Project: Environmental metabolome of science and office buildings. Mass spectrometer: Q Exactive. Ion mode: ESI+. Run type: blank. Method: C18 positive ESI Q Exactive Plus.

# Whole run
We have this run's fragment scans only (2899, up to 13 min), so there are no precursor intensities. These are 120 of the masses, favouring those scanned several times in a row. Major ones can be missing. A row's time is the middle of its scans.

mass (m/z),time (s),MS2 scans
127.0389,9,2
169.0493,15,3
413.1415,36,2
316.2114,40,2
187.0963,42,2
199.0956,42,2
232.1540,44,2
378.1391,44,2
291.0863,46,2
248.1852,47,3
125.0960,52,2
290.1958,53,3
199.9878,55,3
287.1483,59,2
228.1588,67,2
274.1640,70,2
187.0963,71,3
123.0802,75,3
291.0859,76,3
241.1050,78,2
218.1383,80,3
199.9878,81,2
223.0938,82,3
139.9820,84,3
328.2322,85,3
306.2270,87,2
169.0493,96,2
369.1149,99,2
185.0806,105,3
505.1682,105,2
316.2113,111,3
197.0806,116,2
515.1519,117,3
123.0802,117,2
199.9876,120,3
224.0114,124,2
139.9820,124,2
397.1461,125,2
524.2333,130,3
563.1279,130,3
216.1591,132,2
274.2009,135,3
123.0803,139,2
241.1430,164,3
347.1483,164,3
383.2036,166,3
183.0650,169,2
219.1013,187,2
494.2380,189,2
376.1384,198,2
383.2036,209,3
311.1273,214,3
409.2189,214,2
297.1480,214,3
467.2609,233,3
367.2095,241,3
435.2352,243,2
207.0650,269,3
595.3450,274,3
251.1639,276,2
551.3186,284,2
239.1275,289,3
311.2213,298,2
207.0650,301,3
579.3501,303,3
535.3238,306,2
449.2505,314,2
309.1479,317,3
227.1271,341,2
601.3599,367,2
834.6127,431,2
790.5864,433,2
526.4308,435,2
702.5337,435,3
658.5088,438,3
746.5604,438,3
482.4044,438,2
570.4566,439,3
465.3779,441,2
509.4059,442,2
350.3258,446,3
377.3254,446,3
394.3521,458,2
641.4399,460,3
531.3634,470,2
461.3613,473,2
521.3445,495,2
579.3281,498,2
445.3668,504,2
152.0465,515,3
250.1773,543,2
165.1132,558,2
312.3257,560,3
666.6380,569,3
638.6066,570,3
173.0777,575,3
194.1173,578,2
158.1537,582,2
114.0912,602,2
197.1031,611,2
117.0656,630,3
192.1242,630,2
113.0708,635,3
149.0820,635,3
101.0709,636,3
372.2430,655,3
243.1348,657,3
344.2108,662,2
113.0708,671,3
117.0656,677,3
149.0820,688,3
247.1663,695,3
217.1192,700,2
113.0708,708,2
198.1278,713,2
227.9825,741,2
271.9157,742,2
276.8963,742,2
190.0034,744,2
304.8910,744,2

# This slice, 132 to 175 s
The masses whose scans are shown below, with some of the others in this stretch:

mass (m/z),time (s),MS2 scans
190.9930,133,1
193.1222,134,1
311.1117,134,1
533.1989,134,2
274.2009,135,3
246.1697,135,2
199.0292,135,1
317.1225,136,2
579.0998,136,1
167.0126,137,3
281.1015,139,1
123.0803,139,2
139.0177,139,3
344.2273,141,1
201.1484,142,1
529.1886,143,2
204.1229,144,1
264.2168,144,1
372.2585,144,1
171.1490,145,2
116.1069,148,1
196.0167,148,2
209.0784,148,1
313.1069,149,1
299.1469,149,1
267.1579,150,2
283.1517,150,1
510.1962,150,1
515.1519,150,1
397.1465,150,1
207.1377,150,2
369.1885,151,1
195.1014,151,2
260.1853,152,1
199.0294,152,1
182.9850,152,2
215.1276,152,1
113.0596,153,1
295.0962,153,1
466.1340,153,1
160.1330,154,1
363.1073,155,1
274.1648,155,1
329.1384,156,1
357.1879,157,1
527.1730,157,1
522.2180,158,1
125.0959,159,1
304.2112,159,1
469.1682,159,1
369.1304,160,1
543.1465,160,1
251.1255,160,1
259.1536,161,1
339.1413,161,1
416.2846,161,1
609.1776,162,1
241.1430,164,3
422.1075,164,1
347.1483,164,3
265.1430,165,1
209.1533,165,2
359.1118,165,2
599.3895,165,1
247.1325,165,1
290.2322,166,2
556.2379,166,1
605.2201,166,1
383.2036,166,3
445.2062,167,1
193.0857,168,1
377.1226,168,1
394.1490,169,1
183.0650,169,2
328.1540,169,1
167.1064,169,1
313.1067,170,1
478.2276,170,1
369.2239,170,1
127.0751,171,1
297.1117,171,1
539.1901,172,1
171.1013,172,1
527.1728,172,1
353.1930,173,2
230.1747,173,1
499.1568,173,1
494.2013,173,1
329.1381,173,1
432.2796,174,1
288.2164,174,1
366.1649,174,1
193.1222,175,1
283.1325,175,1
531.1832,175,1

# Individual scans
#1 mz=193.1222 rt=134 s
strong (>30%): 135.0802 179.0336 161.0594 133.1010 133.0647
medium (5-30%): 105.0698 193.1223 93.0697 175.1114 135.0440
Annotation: Composition C12H17O2+; not identified further. Estimated probability 0.99.
Annotated peaks:
  93.0697 = C7H9+
  105.0698 = C8H9+
  133.0647 = C9H9O+
  133.1010 = C10H13+
  135.0440 = C8H7O2+
  135.0802 = C9H11O+
  175.1114 = C12H15O+
  193.1223 = C12H17O2+ (precursor)

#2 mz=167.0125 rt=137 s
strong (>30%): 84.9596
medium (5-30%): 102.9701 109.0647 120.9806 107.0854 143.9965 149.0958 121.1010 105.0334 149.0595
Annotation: Likely calcium adduct ion: CaC5H7N2O2+. Estimated probability 0.54.

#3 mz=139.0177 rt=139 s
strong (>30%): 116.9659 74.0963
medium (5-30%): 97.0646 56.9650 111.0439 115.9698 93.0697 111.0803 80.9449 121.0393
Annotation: No confident match or formula.

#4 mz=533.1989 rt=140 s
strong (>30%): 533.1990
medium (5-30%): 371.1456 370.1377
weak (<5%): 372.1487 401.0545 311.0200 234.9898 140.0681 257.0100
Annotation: Ion C25H34NaO11+, likely [M+Na]+ of C25H34O11; structure open. Estimated probability 0.99.
Annotated peaks:
  370.1377 = C19H23NaO6+•
  371.1456 = C19H24NaO6+
  533.1990 = C25H34NaO11+ (precursor)

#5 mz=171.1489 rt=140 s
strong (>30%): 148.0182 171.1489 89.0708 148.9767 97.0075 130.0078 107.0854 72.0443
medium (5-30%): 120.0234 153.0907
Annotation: Tentative composition C9H19N2O+. This scan alone may not settle the call. Much of the strong signal is not assigned to this ion.

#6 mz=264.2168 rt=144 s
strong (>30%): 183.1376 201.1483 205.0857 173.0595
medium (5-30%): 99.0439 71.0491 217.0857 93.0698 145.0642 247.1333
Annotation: Ion C13H30NO4+, likely [M+NH4]+ of C13H26O4; structure open. Estimated probability 0.75.
Annotated peaks:
  71.0491 = C4H7O+
  93.0698 = C7H9+
  99.0439 = C5H7O2+
  183.1376 = C11H19O2+
  201.1483 = C11H21O3+

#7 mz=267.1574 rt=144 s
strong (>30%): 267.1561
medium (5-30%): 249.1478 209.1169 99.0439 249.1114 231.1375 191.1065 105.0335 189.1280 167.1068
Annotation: Neutral losses: H2O to 249.1478, 2 H2O to 231.1375. Low-mass fragments fit 167.1068 C10H15O2+, 99.0439 C5H7O2+.

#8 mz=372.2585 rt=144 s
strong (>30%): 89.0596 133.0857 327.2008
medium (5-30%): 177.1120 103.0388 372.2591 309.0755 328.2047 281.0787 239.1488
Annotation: Ion C16H38NO8+, likely [M+NH4]+ of C16H34O8; structure open. Estimated probability 0.86. Class: Organooxygen compounds.
Annotated peaks:
  89.0596 = C4H9O2+
  103.0388 = C4H7O3+
  133.0857 = C6H13O3+
  177.1120 = C8H17O4+
  239.1488 = C10H23O6+
  327.2008 = C14H31O8+
  372.2591 = C16H38NO8+ (precursor)

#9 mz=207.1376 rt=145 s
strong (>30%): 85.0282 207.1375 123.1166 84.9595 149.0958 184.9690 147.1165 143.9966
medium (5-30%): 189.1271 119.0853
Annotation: Ion C13H19O2+, likely [M+H]+ of C13H18O2; structure open. Estimated probability 0.88.
Annotated peaks:
  85.0282 = C4H5O2+
  119.0853 = C9H11+
  123.1166 = C9H15+
  147.1165 = C11H15+
  149.0958 = C10H13O+
  189.1271 = C13H17O+
  207.1375 = C13H19O2+ (precursor)

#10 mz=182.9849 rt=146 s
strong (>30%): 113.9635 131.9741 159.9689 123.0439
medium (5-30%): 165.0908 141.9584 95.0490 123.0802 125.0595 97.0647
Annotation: Likely iron adduct ion: FeC5H7N2O2+. Estimated probability 0.88.

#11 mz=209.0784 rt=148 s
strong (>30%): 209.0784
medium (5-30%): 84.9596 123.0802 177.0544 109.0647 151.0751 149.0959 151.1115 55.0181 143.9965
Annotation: Composition C9H14NaO4+; not identified further. Another ion of the same compound would help confirm this.

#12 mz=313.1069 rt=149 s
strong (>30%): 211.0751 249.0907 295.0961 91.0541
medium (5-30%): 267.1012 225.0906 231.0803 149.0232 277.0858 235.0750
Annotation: Composition C18H17O5+; not identified further. Estimated probability 1.00.
Annotated peaks:
  91.0541 = C7H7+
  149.0232 = C8H5O3+
  211.0751 = C14H11O2+
  225.0906 = C15H13O2+
  231.0803 = C17H11O+
  235.0750 = C16H11O2+
  249.0907 = C17H13O2+
  267.1012 = C17H15O3+
  277.0858 = C18H13O3+
  295.0961 = C18H15O4+

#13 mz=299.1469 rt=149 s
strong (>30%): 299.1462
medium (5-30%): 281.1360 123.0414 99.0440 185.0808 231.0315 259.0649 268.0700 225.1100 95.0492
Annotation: Tentative composition C13H24NaO6+. Estimated probability 0.60.
Annotated peaks:
  95.0492 = C6H7O+
  99.0440 = C5H7O2+
  123.0414 = C5H8NaO2+
  185.0808 = C9H13O4+
  225.1100 = C10H18NaO4+
  281.1360 = C13H22NaO5+
  299.1462 = C13H24NaO6+ (precursor)

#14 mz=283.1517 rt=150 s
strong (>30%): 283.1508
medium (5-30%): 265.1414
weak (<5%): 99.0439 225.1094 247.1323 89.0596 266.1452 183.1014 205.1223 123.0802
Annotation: Formula candidates: C13H24NaO5+, score 0.38. Neutral losses: H2O to 265.1414. Low-mass fragments fit 99.0439 C5H7O2+, 89.0596 C4H9O2+.

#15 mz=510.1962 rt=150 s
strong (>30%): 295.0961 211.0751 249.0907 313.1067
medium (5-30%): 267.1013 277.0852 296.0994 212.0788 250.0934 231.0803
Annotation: Ion C24H32NO11+, likely [M+NH4]+ of C24H28O11; structure open. Estimated probability 0.95.
Annotated peaks:
  211.0751 = C14H11O2+
  231.0803 = C17H11O+
  249.0907 = C17H13O2+
  267.1013 = C17H15O3+
  277.0852 = C18H13O3+
  313.1067 = C18H17O5+

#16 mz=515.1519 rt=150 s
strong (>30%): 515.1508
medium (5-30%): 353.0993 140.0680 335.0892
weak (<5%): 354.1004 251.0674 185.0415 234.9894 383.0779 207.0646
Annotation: Appears at about the same time as scan 15, and the two masses fit one molecule, C24H28O11, as [M+NH4]+ there and [M+Na]+ here. The ion is then C24H28NaO11+.
Annotated peaks:
  185.0415 = C6H10NaO5+
  207.0646 = C11H11O4+
  251.0674 = C14H12NaO3+
  335.0892 = C18H16NaO5+
  353.0993 = C18H18NaO6+
  515.1508 = C24H28NaO11+ (precursor)

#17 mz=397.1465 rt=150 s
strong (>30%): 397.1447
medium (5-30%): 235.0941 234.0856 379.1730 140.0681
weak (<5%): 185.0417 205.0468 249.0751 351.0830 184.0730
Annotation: Ion C17H26NaO9+, likely [M+Na]+ of C17H26O9; structure open. Estimated probability 0.96.
Annotated peaks:
  185.0417 = C6H10NaO5+
  205.0468 = C9H10NaO4+
  234.0856 = C11H15NaO4+•
  235.0941 = C11H16NaO4+
  397.1447 = C17H26NaO9+ (precursor)

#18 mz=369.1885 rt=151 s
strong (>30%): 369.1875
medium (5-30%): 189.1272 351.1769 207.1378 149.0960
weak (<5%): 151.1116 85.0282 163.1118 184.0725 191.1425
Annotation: Neutral losses: H2O to 351.1769. Low-mass fragments fit 163.1118 C11H15O+, 151.1116 C10H15O+, 149.0960 C10H13O+, 85.0282 C4H5O2+.

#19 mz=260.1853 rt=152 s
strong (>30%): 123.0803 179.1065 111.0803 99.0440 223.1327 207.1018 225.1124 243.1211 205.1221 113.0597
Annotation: Tentative composition C13H26NO4+. Estimated probability 0.81.
Annotated peaks:
  99.0440 = C5H7O2+
  111.0803 = C7H11O+
  113.0597 = C6H9O2+
  123.0803 = C8H11O+
  179.1065 = C11H15O2+

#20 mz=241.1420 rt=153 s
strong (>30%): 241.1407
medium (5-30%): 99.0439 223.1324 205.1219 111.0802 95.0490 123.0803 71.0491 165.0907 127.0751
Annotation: Neutral losses: H2O to 223.1324, 2 H2O to 205.1219. Low-mass fragments fit 127.0751 C7H11O2+, 123.0803 C8H11O+, 111.0802 C7H11O+, 99.0439 C5H7O2+, 95.0490 C6H7O+, 71.0491 C4H7O+.

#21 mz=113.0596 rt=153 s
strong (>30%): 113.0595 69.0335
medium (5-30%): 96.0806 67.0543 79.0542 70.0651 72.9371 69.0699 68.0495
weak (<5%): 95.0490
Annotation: Neutral losses: CH2O2 to 67.0543. Low-mass fragments fit 95.0490 C6H7O+, 79.0542 C6H7+, 69.0699 C5H9+, 69.0335 C4H5O+, 68.0495 C4H6N+, 67.0543 C5H7+.

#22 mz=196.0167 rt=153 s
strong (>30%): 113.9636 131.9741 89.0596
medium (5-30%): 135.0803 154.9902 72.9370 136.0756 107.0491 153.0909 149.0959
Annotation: Likely iron adduct ion: FeC6H10N3O+. Estimated probability 0.52.

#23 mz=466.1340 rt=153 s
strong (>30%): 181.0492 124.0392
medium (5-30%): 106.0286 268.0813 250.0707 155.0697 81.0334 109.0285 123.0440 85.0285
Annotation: Composition C21H24NO11+; not identified further. Estimated probability 1.00. Class: Tannins.
Annotated peaks:
  81.0334 = C5H5O+
  85.0285 = C4H5O2+
  106.0286 = C6H4NO+
  109.0285 = C6H5O2+
  123.0440 = C7H7O2+
  124.0392 = C6H6NO2+
  155.0697 = C8H11O3+
  181.0492 = C9H9O4+
  250.0707 = C12H12NO5+
  268.0813 = C12H14NO6+

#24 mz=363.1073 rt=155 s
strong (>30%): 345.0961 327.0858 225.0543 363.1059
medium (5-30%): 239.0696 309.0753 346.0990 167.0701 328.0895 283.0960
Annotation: Ion C18H19O8+, likely [M+H]+ of C18H18O8; structure open. Estimated probability 0.95.
Annotated peaks:
  167.0701 = C9H11O3+
  225.0543 = C14H9O3+
  239.0696 = C15H11O3+
  283.0960 = C17H15O4+
  309.0753 = C18H13O5+
  327.0858 = C18H15O6+
  345.0961 = C18H17O7+
  363.1059 = C18H19O8+ (precursor)

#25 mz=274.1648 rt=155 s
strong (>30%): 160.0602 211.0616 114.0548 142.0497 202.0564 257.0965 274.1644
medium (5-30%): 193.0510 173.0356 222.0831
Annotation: Composition C13H24NO5+; not identified further. This scan alone may not settle the call. Estimated probability 0.91.
Annotated peaks:
  160.0602 = C6H10NO4+
  274.1644 = C13H24NO5+ (precursor)

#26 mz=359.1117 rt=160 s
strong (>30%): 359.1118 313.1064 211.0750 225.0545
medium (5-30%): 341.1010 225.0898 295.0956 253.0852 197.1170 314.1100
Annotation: Composition C19H19O7+; not identified further. Estimated probability 0.99.
Annotated peaks:
  211.0750 = C14H11O2+
  225.0545 = C14H9O3+
  225.0898 = C15H13O2+
  253.0852 = C16H13O3+
  295.0956 = C18H15O4+
  313.1064 = C18H17O5+
  341.1010 = C19H17O6+
  359.1118 = C19H19O7+ (precursor)

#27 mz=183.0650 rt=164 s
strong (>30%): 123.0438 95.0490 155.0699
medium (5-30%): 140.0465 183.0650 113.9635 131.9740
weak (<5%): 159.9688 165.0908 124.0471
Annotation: Composition C9H11O4+; not identified further. Estimated probability 1.00.
Annotated peaks:
  95.0490 = C6H7O+
  123.0438 = C7H7O2+
  140.0465 = C7H8O3+•
  155.0699 = C8H11O3+
  183.0650 = C9H11O4+ (precursor)

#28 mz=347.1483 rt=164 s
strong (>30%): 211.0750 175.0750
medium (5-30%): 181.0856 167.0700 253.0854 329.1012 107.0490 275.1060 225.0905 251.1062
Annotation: Composition C19H23O6+; not identified further. Estimated probability 0.99.
Annotated peaks:
  107.0490 = C7H7O+
  167.0700 = C9H11O3+
  175.0750 = C11H11O2+
  181.0856 = C10H13O3+
  211.0750 = C14H11O2+
  225.0905 = C15H13O2+
  251.1062 = C17H15O2+
  253.0854 = C16H13O3+
  275.1060 = C19H15O2+

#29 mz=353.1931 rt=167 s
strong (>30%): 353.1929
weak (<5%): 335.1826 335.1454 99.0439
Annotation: Composition C17H30NaO6+; not identified further. Estimated probability 0.91.
Annotated peaks:
  99.0439 = C5H7O2+
  335.1826 = C17H28NaO5+
  353.1929 = C17H30NaO6+ (precursor)

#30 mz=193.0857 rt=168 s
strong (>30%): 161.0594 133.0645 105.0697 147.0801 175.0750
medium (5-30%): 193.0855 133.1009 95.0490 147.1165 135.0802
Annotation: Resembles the [M+H-H2O]+ spectrum of Vanylglycol (COc1cc(C(O)CO)ccc1O, m/z 167.0703); the precursor differs by +C2H2. Ion formula C11H13O3+. Treat the relationship as a lead only.
Annotated peaks:
  95.0490 = C6H7O+
  105.0697 = C8H9+
  133.0645 = C9H9O+
  135.0802 = C9H11O+
  147.0801 = C10H11O+
  161.0594 = C10H9O2+
  175.0750 = C11H11O2+
  193.0855 = C11H13O3+ (precursor)

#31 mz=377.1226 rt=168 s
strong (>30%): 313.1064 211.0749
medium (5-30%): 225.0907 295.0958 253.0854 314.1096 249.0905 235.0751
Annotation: Ion C19H21O8+, likely [M+H]+ of C19H20O8; structure open. Estimated probability 0.74.
Annotated peaks:
  211.0749 = C14H11O2+
  225.0907 = C15H13O2+
  235.0751 = C16H11O2+
  249.0905 = C17H13O2+
  253.0854 = C16H13O3+
  295.0958 = C18H15O4+
  313.1064 = C18H17O5+

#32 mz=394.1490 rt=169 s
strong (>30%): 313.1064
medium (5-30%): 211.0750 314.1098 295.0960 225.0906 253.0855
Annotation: Comes out with scan 31, and the two masses fit one molecule, C19H20O8, as [M+H]+ there and [M+NH4]+ here. That would make the ion C19H24NO8+.
Annotated peaks:
  211.0750 = C14H11O2+
  225.0906 = C15H13O2+
  253.0855 = C16H13O3+
  295.0960 = C18H15O4+
  313.1064 = C18H17O5+

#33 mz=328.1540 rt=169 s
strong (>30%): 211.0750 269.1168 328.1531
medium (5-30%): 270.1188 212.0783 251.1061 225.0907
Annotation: Composition C19H22NO4+; not identified further. Estimated probability 1.00.
Annotated peaks:
  211.0750 = C14H11O2+
  225.0907 = C15H13O2+
  251.1061 = C17H15O2+
  269.1168 = C17H17O3+
  328.1531 = C19H22NO4+ (precursor)

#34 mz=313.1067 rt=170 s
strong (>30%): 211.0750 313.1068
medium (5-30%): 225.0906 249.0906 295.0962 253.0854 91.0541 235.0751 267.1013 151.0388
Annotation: Composition C18H17O5+; not identified further. Estimated probability 1.00.
Annotated peaks:
  91.0541 = C7H7+
  151.0388 = C8H7O3+
  211.0750 = C14H11O2+
  225.0906 = C15H13O2+
  235.0751 = C16H11O2+
  249.0906 = C17H13O2+
  253.0854 = C16H13O3+
  267.1013 = C17H15O3+
  295.0962 = C18H15O4+
  313.1068 = C18H17O5+ (precursor)

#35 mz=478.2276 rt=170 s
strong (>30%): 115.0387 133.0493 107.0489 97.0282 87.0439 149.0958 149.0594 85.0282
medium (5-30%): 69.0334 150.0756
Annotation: C21H32O11, [M+NH4]+, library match (level 2). SMILES Oc1ccc(CCC(C)OC2OC(COC3OCC(O)(CO)C3O)C(O)C(O)C2O)cc1 Regioisomers cannot be ruled out by MS2. (Lipids and lipid-like molecules / Fatty Acyls).
Annotated peaks:
  69.0334 = C4H5O+
  85.0282 = C4H5O2+
  87.0439 = C4H7O2+
  97.0282 = C5H5O2+
  107.0489 = C7H7O+
  115.0387 = C5H7O3+
  133.0493 = C5H9O4+
  149.0594 = C9H9O2+
  149.0958 = C10H13O+
  150.0756 = C5H12NO4+

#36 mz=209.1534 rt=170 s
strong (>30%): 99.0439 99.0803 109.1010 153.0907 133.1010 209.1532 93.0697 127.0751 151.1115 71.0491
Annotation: Composition C13H21O2+; not identified further. Estimated probability 1.00.
Annotated peaks:
  71.0491 = C4H7O+
  93.0697 = C7H9+
  99.0439 = C5H7O2+
  99.0803 = C6H11O+
  109.1010 = C8H13+
  127.0751 = C7H11O2+
  133.1010 = C10H13+
  151.1115 = C10H15O+
  153.0907 = C9H13O2+
  209.1532 = C13H21O2+ (precursor)

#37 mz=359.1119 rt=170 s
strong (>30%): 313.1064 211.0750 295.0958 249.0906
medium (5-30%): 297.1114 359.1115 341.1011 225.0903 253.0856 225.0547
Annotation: Appears at about the same time as scan 31, and together they fit one molecule, C19H20O8, as [M+H]+ there and [M+H-H2O]+ here. That would make the ion C19H19O7+.
Annotated peaks:
  211.0750 = C14H11O2+
  225.0547 = C14H9O3+
  225.0903 = C15H13O2+
  249.0906 = C17H13O2+
  253.0856 = C16H13O3+
  295.0958 = C18H15O4+
  297.1114 = C18H17O4+
  313.1064 = C18H17O5+
  341.1011 = C19H17O6+
  359.1115 = C19H19O7+ (precursor)

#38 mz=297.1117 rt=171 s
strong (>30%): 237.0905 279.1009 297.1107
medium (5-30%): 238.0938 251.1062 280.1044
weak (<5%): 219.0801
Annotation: Composition C18H17O4+; not identified further. Estimated probability 1.00.
Annotated peaks:
  219.0801 = C16H11O+
  237.0905 = C16H13O2+
  251.1062 = C17H15O2+
  279.1009 = C18H15O3+
  297.1107 = C18H17O4+ (precursor)

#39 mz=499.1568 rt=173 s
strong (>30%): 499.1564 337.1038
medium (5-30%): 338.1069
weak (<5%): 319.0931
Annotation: Elutes with scan 35, and together they fit one molecule, C21H32O11, as [M+NH4]+ there and [M+K]+ here. Without that clue: Ion C24H28NaO10+, likely [M+Na]+ of C24H28O10; structure open. Estimated probability 0.95.
Annotated peaks:
  319.0931 = C18H16NaO4+
  337.1038 = C18H18NaO5+
  499.1564 = C24H28NaO10+ (precursor)
Chance of each structure for C24H28O10 [M+Na]+:
  0.11 COc1cc(C2Oc3ccc(C(C)=O)cc3C2CO)ccc1OC1OC(CO)C(O)C(O)C1O (in silico)
  0.10 COc1ccc(CCC2Cc3cc(OC4OC(CO)C(O)C(O)C4O)cc(O)c3C(=O)O2)cc1
  0.79 other

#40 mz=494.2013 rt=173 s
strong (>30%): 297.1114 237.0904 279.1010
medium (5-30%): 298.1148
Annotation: Ion C24H32NO10+, likely [M+NH4]+ of C24H28O10; structure open. Estimated probability 0.98.
Annotated peaks:
  237.0904 = C16H13O2+
  297.1114 = C18H17O4+

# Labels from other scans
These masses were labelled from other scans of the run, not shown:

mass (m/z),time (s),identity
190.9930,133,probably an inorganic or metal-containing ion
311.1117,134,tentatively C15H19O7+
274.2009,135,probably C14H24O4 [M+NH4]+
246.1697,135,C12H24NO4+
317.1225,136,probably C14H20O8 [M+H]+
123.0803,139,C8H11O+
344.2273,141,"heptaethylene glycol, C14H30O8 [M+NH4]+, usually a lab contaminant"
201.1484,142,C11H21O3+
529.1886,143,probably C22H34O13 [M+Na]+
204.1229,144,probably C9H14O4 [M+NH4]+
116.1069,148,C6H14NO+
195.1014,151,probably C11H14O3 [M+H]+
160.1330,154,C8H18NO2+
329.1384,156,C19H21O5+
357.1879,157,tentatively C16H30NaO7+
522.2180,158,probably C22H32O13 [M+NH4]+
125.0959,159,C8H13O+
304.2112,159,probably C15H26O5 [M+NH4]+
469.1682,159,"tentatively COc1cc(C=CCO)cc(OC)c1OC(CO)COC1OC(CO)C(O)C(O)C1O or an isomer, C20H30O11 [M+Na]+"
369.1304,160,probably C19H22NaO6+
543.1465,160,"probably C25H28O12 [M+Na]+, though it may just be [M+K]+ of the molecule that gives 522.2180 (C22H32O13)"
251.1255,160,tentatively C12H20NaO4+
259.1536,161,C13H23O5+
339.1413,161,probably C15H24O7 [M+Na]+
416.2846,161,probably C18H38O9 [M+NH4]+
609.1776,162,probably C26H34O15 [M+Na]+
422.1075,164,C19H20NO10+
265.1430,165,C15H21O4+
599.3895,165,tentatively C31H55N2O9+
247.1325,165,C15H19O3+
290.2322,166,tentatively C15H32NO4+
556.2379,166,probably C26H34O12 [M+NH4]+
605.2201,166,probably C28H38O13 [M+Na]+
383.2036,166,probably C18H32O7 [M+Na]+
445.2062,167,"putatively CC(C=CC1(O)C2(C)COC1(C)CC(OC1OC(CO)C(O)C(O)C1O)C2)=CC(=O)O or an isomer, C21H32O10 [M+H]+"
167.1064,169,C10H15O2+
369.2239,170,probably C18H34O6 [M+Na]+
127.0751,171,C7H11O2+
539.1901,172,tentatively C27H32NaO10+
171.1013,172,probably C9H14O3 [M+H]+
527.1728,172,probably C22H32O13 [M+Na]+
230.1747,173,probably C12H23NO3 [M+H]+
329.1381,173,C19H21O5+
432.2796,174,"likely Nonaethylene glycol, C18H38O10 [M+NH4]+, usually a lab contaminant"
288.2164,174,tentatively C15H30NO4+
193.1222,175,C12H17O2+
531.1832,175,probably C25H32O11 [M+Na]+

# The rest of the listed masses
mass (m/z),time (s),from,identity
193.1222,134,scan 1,C12H17O2+
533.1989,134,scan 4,probably C25H34O11 [M+Na]+
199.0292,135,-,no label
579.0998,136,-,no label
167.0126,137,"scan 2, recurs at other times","probably a calcium adduct ion (perhaps background, or a peak's tail)"
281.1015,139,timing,probably [M+H-2H2O]+ of the molecule that gives 317.1225 (C14H20O8)
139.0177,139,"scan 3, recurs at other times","no label (perhaps background, or a peak's tail)"
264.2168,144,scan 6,probably C13H26O4 [M+NH4]+
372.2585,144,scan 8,probably C16H34O8 [M+NH4]+
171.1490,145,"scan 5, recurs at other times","tentatively C9H19N2O+ (the spectrum may be mixed) (perhaps background, or a peak's tail)"
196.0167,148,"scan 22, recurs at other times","probably an iron adduct ion (perhaps background, or a peak's tail)"
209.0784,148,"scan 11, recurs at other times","probably C9H14NaO4+ (perhaps background, or a peak's tail)"
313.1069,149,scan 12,C18H17O5+
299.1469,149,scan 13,tentatively C13H24NaO6+
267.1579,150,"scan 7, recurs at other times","no label (perhaps background, or a peak's tail)"
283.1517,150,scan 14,no label
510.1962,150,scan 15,probably C24H28O11 [M+NH4]+
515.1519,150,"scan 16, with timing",probably [M+Na]+ of the molecule that gives 510.1962 (C24H28O11)
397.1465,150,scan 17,probably C17H26O9 [M+Na]+
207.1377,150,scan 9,probably C13H18O2 [M+H]+
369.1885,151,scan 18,no label
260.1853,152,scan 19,tentatively C13H26NO4+
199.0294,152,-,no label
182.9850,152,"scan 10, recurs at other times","probably an iron adduct ion (perhaps background, or a peak's tail)"
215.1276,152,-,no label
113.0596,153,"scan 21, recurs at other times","no label (perhaps background, or a peak's tail)"
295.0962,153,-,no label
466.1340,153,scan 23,C21H24NO11+
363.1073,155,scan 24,probably C18H18O8 [M+H]+
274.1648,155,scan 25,probably C13H24NO5+
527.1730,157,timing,probably [M+Na]+ of the molecule that gives 522.2180 (C22H32O13)
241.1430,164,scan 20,no label
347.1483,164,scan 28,C19H23O6+
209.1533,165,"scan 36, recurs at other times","C13H21O2+ (perhaps background, or a peak's tail)"
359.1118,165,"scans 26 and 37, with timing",probably [M+H-H2O]+ of the molecule that gives 377.1226 (C19H20O8)
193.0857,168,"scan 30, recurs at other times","C11H13O3+ (perhaps background, or a peak's tail)"
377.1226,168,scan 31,probably C19H20O8 [M+H]+
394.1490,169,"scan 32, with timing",probably [M+NH4]+ of the molecule that gives 377.1226 (C19H20O8)
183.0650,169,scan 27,C9H11O4+
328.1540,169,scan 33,C19H22NO4+
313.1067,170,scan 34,C18H17O5+
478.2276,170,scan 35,"putatively CC(CCc1ccc(O)cc1)OC1OC(COC2OCC(O)(CO)C2O)C(O)C(O)C1O or an isomer, C21H32O11 [M+NH4]+"
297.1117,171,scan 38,C18H17O4+
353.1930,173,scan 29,C17H30NaO6+
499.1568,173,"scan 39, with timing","probably C24H28O10 [M+Na]+, though it may just be [M+K]+ of the molecule that gives 478.2276 (C21H32O11)"
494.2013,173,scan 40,probably C24H28O10 [M+NH4]+
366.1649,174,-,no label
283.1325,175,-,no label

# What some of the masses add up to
- At 136 s, 2 masses probably come from one molecule, C14H20O8: 317.1225 [M+H]+ and 281.1015 [M+H-2H2O]+.
- At 150 s, 2 masses probably come from one molecule, C24H28O11: 510.1962 [M+NH4]+ and 515.1519 [M+Na]+.
- At 158 s, 2 masses probably come from one molecule, C22H32O13: 522.2180 [M+NH4]+ and 527.1730 [M+Na]+.
- At 168 s, 3 masses probably come from one molecule, C19H20O8: 377.1226 [M+H]+, 394.1490 [M+NH4]+ and 359.1118 [M+H-H2O]+.